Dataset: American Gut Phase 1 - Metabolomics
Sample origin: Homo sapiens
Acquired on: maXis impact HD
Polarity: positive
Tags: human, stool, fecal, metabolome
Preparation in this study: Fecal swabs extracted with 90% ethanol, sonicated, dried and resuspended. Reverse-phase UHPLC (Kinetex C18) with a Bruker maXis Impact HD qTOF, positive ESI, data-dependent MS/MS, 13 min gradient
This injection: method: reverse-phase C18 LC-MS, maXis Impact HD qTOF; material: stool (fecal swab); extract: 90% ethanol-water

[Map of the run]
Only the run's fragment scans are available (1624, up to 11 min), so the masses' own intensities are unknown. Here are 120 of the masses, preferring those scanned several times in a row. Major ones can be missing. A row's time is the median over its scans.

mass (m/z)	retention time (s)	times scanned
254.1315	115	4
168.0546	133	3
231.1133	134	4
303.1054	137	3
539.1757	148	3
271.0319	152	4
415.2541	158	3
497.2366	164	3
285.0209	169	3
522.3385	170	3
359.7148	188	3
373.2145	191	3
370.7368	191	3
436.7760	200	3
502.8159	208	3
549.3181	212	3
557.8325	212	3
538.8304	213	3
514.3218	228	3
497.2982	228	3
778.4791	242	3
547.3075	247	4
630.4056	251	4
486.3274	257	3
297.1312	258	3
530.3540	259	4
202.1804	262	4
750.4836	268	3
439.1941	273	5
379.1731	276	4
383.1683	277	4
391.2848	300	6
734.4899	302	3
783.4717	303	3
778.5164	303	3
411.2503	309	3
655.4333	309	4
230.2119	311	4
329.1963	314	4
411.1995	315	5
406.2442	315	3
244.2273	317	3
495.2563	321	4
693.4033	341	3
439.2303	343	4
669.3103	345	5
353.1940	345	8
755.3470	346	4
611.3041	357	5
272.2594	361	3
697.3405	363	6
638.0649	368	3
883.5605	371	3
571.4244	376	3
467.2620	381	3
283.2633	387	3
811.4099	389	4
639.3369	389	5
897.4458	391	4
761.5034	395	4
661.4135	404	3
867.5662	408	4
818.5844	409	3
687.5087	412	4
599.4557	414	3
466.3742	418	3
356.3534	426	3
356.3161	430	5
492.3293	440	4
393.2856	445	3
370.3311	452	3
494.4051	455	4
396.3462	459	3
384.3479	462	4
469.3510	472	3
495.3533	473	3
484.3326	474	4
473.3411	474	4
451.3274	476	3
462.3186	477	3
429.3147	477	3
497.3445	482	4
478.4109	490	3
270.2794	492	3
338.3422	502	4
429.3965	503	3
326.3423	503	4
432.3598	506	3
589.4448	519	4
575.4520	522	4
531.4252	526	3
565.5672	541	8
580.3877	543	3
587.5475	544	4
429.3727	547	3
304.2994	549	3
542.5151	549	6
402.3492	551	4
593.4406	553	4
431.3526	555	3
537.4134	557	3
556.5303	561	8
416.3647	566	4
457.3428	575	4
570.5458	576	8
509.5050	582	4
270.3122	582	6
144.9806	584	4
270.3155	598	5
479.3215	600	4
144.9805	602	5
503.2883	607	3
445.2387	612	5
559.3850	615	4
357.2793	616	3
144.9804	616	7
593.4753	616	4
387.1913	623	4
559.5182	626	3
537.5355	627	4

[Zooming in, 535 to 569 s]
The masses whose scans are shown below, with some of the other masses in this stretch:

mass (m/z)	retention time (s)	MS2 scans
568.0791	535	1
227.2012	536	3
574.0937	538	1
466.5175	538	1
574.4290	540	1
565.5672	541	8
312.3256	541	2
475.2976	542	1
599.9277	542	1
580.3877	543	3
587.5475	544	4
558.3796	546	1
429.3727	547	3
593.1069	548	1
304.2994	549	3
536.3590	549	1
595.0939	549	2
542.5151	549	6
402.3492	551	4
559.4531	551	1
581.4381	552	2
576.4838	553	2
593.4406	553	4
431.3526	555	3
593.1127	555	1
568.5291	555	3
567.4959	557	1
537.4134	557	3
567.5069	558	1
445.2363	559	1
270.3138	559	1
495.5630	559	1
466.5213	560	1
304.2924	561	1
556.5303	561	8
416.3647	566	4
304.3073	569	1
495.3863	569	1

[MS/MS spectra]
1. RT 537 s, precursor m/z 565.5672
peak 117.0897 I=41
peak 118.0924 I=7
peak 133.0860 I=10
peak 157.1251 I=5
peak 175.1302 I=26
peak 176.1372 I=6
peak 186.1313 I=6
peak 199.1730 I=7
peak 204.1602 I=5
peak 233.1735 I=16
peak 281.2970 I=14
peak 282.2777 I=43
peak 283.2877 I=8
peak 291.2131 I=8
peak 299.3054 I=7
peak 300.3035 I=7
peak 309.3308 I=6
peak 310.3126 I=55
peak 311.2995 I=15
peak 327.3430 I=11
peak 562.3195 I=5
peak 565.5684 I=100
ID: Best ion formula, uncertain: C36H73N2O2+. A better scan would help confirm this.

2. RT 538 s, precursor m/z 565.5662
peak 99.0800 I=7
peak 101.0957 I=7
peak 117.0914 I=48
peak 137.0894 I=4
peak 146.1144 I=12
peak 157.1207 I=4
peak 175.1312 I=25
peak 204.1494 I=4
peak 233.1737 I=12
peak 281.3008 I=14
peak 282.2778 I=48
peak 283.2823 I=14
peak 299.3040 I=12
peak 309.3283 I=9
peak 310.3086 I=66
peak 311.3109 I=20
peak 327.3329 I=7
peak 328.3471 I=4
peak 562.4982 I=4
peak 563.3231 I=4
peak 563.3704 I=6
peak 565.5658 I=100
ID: Likely N-[2-(hexadecanoylamino)ethyl]octadecanamide, CCCCCCCCCCCCCCCCCC(=O)NCCNC(=O)CCCCCCCCCCCCCCC or a close isomer (C36H72N2O2, [M+H]+). Confidence 0.73. Class: Fatty Acyls. A better scan would help confirm this.
Fragment ions: m/z 565.5658 C36H73N2O2+ (precursor) | m/z 310.3086 C20H40NO+ | m/z 299.3040 C18H39N2O+ | m/z 282.2778 C18H36NO+ | m/z 117.0914 C6H13O2+ | m/z 101.0957 C6H13O+ | m/z 99.0800 C6H11O+

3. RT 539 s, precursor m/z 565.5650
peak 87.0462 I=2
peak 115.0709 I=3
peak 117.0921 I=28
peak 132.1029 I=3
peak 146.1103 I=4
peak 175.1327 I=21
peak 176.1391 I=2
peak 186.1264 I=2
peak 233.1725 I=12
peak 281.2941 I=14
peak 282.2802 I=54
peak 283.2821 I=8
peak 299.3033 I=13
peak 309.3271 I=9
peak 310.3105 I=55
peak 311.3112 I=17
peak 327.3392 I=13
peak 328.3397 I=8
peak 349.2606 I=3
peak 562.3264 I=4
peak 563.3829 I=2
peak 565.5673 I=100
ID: Likely N-[2-(hexadecanoylamino)ethyl]octadecanamide, CCCCCCCCCCCCCCCCCC(=O)NCCNC(=O)CCCCCCCCCCCCCCC or a close isomer (C36H72N2O2, [M+H]+). Confidence 0.77. Class: Fatty Acyls.
Fragment ions: m/z 565.5673 C36H73N2O2+ (precursor) | m/z 310.3105 C20H40NO+ | m/z 309.3271 C20H41N2+ | m/z 299.3033 C18H39N2O+ | m/z 282.2802 C18H36NO+ | m/z 281.2941 C18H37N2+

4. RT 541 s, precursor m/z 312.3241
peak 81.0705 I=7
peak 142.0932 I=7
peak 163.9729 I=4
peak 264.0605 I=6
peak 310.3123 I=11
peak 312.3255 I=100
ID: Best ion formula, uncertain: C20H42NO+. A better scan would help confirm this.

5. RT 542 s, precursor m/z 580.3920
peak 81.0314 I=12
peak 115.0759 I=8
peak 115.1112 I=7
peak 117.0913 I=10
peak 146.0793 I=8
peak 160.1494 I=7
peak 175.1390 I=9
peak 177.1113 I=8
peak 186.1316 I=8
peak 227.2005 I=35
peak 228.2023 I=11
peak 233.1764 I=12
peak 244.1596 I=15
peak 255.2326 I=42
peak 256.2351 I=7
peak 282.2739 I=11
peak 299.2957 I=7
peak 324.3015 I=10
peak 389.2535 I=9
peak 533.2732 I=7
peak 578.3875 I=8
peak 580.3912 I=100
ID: Small ions: 117.0913 C6H13O2+, 115.0759 C6H11O2+.

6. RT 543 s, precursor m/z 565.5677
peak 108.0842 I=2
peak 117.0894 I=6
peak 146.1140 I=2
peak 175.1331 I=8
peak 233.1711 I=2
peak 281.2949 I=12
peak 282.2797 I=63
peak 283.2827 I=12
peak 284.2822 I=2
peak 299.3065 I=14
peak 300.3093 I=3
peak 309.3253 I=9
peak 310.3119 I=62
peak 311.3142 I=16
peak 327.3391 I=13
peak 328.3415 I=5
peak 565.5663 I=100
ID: Best ion formula, uncertain: C36H73N2O2+. A better scan would help confirm this.

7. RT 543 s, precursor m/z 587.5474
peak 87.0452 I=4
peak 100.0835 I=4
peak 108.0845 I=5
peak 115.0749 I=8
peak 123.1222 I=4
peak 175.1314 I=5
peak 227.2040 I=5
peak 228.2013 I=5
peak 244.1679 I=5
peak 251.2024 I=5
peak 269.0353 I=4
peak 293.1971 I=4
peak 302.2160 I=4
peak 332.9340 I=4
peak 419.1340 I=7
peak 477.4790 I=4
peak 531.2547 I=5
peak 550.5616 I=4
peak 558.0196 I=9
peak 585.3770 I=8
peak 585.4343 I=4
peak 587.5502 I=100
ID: Elutes with scan 2, and the two masses fit one molecule, C36H72N2O2, as [M+H]+ there and [M+Na]+ here. The ion is then C36H72N2NaO2+.

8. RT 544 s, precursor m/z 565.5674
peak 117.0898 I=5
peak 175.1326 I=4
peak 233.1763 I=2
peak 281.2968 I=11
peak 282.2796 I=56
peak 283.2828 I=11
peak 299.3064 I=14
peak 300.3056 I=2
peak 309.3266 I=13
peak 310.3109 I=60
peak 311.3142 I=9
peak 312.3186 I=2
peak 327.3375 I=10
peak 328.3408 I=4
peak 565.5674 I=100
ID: Likely N-[2-(hexadecanoylamino)ethyl]octadecanamide, CCCCCCCCCCCCCCCCCC(=O)NCCNC(=O)CCCCCCCCCCCCCCC or a close isomer (C36H72N2O2, [M+H]+). Confidence 0.73. Class: Fatty Acyls.
Fragment ions: m/z 565.5674 C36H73N2O2+ (precursor) | m/z 327.3375 C20H43N2O+ | m/z 310.3109 C20H40NO+ | m/z 309.3266 C20H41N2+ | m/z 299.3064 C18H39N2O+ | m/z 282.2796 C18H36NO+ | m/z 117.0898 C6H13O2+

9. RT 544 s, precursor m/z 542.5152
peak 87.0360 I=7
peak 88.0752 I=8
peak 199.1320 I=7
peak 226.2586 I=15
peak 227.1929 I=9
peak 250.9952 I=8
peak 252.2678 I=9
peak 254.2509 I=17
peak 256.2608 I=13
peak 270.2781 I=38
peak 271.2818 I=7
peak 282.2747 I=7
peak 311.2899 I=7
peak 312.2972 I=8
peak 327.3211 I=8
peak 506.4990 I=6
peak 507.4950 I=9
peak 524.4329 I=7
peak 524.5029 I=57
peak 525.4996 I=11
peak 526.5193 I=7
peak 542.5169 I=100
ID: C33H68NO4+; most likely C33H67NO4 as [M+H]+. No structure assigned.

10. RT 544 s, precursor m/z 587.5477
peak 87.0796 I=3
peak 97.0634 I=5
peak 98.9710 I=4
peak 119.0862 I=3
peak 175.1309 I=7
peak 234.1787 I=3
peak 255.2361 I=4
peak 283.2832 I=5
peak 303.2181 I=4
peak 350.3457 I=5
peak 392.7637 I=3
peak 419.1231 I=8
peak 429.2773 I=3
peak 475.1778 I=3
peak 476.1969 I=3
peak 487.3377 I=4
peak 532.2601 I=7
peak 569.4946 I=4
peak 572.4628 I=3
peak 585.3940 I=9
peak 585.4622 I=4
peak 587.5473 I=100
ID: Comes out with scan 2, and together they fit one molecule, C36H72N2O2, as [M+H]+ there and [M+Na]+ here. So this ion is probably C36H72N2NaO2+.

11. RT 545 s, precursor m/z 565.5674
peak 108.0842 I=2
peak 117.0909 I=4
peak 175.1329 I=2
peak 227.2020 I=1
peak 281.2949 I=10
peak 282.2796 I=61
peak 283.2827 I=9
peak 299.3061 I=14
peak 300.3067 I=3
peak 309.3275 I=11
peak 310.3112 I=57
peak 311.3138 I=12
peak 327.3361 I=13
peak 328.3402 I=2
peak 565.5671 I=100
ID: Likely N-[2-(hexadecanoylamino)ethyl]octadecanamide, CCCCCCCCCCCCCCCCCC(=O)NCCNC(=O)CCCCCCCCCCCCCCC or a close isomer (C36H72N2O2, [M+H]+). Confidence 0.73. Class: Fatty Acyls.
Fragment ions: m/z 565.5671 C36H73N2O2+ (precursor) | m/z 327.3361 C20H43N2O+ | m/z 310.3112 C20H40NO+ | m/z 309.3275 C20H41N2+ | m/z 299.3061 C18H39N2O+ | m/z 282.2796 C18H36NO+ | m/z 281.2949 C18H37N2+ | m/z 117.0909 C6H13O2+

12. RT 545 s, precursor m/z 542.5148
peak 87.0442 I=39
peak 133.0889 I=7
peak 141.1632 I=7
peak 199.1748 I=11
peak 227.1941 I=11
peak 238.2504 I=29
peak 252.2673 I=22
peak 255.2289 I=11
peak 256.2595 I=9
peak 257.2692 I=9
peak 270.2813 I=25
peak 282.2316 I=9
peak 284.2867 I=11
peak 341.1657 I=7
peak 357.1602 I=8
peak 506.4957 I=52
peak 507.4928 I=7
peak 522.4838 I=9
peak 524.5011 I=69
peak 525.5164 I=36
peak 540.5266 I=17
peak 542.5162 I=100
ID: Tentatively the lipid Cer 33:0;O3 (C33H67NO4, [M+H]+).

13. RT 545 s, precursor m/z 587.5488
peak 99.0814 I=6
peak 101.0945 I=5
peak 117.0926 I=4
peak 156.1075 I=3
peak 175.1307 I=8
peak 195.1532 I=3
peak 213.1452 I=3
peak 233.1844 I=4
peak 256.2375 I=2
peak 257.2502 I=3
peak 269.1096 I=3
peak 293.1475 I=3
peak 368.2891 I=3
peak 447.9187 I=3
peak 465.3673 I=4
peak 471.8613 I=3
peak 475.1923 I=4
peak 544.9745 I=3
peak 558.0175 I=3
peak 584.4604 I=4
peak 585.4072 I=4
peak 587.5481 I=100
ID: Elutes with scan 2, and the two masses fit one molecule, C36H72N2O2, as [M+H]+ there and [M+Na]+ here. The ion is then C36H72N2NaO2+.

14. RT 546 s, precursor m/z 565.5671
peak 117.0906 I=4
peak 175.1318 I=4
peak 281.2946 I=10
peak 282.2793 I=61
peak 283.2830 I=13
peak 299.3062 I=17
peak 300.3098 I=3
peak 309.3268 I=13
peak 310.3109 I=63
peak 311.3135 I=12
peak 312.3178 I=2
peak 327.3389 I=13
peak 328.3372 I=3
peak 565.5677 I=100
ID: Likely N-[2-(hexadecanoylamino)ethyl]octadecanamide, CCCCCCCCCCCCCCCCCC(=O)NCCNC(=O)CCCCCCCCCCCCCCC or a close isomer (C36H72N2O2, [M+H]+). Confidence 0.73. Class: Fatty Acyls.
Fragment ions: m/z 565.5677 C36H73N2O2+ (precursor) | m/z 310.3109 C20H40NO+ | m/z 309.3268 C20H41N2+ | m/z 299.3062 C18H39N2O+ | m/z 282.2793 C18H36NO+ | m/z 281.2946 C18H37N2+ | m/z 117.0906 C6H13O2+

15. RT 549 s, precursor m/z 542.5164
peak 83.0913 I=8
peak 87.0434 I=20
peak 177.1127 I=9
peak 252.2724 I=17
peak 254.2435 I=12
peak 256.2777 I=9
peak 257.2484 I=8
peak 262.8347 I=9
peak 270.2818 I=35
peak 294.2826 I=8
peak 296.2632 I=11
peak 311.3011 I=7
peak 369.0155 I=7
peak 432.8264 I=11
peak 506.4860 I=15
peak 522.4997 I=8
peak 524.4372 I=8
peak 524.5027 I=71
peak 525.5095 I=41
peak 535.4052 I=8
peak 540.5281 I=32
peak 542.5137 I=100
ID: Tentatively the lipid Cer 33:0;O3 (C33H67NO4, [M+H]+).

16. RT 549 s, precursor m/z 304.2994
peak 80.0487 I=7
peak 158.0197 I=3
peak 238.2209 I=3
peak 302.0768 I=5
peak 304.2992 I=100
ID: Composition C21H38N+; not identified further.

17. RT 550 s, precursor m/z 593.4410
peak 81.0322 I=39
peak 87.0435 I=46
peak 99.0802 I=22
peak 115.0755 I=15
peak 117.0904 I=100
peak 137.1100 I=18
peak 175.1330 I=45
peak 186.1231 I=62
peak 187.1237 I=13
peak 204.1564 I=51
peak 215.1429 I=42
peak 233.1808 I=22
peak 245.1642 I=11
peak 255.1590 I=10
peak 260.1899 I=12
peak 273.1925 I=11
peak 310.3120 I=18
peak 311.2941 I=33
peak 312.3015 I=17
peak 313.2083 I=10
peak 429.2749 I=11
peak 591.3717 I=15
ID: Tentatively the lipid HexCer 24:1;O3 (C30H57NO9, [M+NH4]+). A better scan would help confirm this. Confidence 0.66.
Fragment ions: m/z 311.2941 C20H39O2+ | m/z 255.1590 C14H23O4+ | m/z 245.1642 C15H21N2O+ | m/z 215.1429 C15H19O+ | m/z 175.1330 C9H19O3+ | m/z 117.0904 C6H13O2+ | m/z 115.0755 C6H11O2+ | m/z 99.0802 C6H11O+ | m/z 87.0435 C4H7O2+

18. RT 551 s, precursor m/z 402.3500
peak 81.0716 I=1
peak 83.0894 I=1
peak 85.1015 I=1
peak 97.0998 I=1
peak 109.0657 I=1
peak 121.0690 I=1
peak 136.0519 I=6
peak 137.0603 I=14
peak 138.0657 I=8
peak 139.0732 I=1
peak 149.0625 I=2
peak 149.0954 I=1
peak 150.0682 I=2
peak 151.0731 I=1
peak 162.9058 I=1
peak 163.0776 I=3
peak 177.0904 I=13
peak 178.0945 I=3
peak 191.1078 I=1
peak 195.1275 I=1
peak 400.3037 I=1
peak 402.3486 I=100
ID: Small ions: 138.0657 C6H8N3O+, 137.0603 C8H9O2+.

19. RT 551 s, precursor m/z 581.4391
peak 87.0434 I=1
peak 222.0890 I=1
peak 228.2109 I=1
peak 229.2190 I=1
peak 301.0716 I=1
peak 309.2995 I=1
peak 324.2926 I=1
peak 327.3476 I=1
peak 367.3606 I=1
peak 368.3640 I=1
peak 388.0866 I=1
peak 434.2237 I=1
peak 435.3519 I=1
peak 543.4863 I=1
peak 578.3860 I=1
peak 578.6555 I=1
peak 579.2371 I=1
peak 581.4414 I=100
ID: Best ion formula, uncertain: C32H62NaO7+. Another ion of the same compound would help confirm this.

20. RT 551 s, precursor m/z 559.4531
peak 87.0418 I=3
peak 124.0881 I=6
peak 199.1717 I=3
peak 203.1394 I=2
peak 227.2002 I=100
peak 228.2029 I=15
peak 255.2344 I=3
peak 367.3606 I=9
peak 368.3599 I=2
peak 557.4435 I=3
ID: [M+H]+ of C32H62O7; a weak lead is CCCCCCCCCCCC(=O)OCCOCCOCCOCCOC(=O)CCCCCCCCCCC or something close to it. Confidence 0.66.
Fragment ions: m/z 227.2002 C14H27O2+

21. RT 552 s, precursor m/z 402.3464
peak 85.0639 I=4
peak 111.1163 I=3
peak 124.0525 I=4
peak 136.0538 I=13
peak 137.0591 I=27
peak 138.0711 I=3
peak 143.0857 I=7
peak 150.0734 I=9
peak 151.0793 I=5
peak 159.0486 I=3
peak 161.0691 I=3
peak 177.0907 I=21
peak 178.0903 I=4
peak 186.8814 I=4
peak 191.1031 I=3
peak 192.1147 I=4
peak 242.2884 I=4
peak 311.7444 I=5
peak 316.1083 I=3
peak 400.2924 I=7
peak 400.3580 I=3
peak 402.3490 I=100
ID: Small ions: 143.0857 C11H11+, 111.1163 C8H15+.

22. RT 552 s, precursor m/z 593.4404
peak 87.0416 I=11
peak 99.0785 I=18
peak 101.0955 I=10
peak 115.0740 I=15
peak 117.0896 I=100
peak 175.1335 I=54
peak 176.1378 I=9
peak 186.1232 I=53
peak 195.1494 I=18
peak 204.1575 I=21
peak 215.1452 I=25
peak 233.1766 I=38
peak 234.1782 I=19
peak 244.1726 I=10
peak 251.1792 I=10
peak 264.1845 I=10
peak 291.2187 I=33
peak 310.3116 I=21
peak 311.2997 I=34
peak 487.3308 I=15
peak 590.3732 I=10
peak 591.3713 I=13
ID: Best ion formula, uncertain: C30H61N2O9+. A better scan would help confirm this.

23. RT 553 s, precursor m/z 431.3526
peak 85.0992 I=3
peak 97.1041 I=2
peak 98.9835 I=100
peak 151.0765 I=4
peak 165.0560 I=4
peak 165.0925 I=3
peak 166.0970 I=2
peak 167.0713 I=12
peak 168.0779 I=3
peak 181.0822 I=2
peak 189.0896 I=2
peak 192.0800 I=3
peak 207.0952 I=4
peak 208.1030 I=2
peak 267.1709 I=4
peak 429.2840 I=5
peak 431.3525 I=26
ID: Best ion formula, uncertain: C28H47O3+. A better scan would help confirm this. Some main peaks are unassigned, so the spectrum may be mixed.

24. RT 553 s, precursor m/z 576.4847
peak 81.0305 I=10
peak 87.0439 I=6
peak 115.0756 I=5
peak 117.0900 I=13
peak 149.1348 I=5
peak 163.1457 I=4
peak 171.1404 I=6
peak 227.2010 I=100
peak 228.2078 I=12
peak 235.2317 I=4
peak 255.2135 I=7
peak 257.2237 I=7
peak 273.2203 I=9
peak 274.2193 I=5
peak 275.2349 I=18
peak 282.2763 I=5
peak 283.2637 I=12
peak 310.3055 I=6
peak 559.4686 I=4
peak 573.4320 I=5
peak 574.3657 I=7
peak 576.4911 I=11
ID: Elutes with scan 20, and the two masses fit one molecule, C32H62O7, as [M+H]+ there and [M+NH4]+ here. The ion is then C32H66NO7+.
Fragment ions: m/z 283.2637 C18H35O2+ | m/z 275.2349 C19H31O+ | m/z 273.2203 C19H29O+ | m/z 227.2010 C14H27O2+ | m/z 117.0900 C6H13O2+ | m/z 115.0756 C6H11O2+ | m/z 87.0439 C4H7O2+

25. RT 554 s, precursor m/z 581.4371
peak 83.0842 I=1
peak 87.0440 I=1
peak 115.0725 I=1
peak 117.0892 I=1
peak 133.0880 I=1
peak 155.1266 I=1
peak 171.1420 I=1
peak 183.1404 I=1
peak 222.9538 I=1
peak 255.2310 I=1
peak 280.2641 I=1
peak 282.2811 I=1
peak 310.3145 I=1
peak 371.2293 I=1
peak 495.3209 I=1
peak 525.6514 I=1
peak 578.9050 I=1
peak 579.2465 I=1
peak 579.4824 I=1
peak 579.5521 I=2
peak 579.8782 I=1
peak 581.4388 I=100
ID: Comes out with scan 20, and together they fit one molecule, C32H62O7, as [M+H]+ there and [M+Na]+ here. The ion is then C32H62NaO7+.

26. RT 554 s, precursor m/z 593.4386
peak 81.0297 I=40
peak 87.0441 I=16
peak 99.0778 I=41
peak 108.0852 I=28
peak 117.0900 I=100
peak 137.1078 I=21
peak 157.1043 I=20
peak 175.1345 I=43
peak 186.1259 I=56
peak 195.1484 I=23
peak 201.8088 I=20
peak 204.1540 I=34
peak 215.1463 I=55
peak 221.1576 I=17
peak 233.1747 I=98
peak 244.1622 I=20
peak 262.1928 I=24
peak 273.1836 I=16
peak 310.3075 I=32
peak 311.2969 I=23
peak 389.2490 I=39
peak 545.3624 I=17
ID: Best ion formula, uncertain: C30H61N2O9+. A better scan would help confirm this.

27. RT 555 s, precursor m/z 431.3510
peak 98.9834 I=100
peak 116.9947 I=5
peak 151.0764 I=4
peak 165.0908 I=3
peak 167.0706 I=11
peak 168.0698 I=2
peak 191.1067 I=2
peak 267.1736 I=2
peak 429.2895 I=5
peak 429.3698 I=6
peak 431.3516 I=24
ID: Best ion formula, uncertain: C28H47O3+. A better scan would help confirm this. Some main peaks are unassigned, so the spectrum may be mixed.

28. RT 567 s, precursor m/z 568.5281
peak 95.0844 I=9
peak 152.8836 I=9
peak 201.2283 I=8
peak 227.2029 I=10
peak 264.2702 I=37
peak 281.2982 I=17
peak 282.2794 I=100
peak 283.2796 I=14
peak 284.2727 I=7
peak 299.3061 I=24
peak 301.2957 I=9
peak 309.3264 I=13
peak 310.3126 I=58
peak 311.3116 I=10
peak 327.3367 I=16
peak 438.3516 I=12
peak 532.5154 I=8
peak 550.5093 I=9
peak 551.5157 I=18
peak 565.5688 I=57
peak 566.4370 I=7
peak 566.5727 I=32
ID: Best ion formula, uncertain: C35H70NO4+.

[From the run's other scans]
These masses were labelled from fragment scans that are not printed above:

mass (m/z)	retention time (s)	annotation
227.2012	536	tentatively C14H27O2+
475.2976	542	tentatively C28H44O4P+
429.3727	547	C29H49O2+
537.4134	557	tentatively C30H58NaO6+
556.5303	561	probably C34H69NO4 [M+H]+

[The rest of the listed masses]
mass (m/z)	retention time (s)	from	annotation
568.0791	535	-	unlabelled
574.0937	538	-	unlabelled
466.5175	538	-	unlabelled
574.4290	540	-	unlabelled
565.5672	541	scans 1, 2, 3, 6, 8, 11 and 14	likely N-[2-(hexadecanoylamino)ethyl]octadecanamide or an isomer, C36H72N2O2 [M+H]+, usually a lab contaminant
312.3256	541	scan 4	tentatively C20H42NO+
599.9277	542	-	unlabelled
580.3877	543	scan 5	unlabelled
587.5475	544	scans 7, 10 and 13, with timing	probably [M+Na]+ of the molecule that gives 565.5672 (likely N-[2-(hexadecanoylamino)ethyl]octadecanamide or an isomer), usually a lab contaminant
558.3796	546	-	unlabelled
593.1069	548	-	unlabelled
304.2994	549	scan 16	probably C21H38N+
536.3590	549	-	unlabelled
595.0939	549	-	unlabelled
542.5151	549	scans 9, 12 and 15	tentatively Cer 33:0;O3, C33H67NO4 [M+H]+
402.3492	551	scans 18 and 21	unlabelled
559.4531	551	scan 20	tentatively CCCCCCCCCCCC(=O)OCCOCCOCCOCCOC(=O)CCCCCCCCCCC or an isomer, C32H62O7 [M+H]+, usually a lab contaminant
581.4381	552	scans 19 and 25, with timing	probably [M+Na]+ of the molecule that gives 559.4531 (C32H62O7), usually a lab contaminant
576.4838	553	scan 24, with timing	probably [M+NH4]+ of the molecule that gives 559.4531 (C32H62O7), usually a lab contaminant
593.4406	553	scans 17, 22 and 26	tentatively HexCer 24:1;O3, C30H57NO9 [M+NH4]+
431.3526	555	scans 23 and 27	tentatively C28H47O3+ (the spectrum may be mixed)
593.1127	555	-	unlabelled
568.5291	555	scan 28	tentatively C35H70NO4+
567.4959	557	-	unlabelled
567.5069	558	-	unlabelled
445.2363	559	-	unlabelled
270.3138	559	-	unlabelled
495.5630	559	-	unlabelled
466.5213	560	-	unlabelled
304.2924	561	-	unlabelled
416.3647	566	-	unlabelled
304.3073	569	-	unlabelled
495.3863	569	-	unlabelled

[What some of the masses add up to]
- At 541 s, 2 masses probably come from one molecule, likely N-[2-(hexadecanoylamino)ethyl]octadecanamide or an isomer (C36H72N2O2), usually a lab contaminant: 565.5672 [M+H]+ and 587.5475 [M+Na]+.
- At 551 s, 3 masses probably come from one molecule, tentatively CCCCCCCCCCCC(=O)OCCOCCOCCOCCOC(=O)CCCCCCCCCCC or an isomer (C32H62O7), usually a lab contaminant: 559.4531 [M+H]+, 581.4381 [M+Na]+ and 576.4838 [M+NH4]+.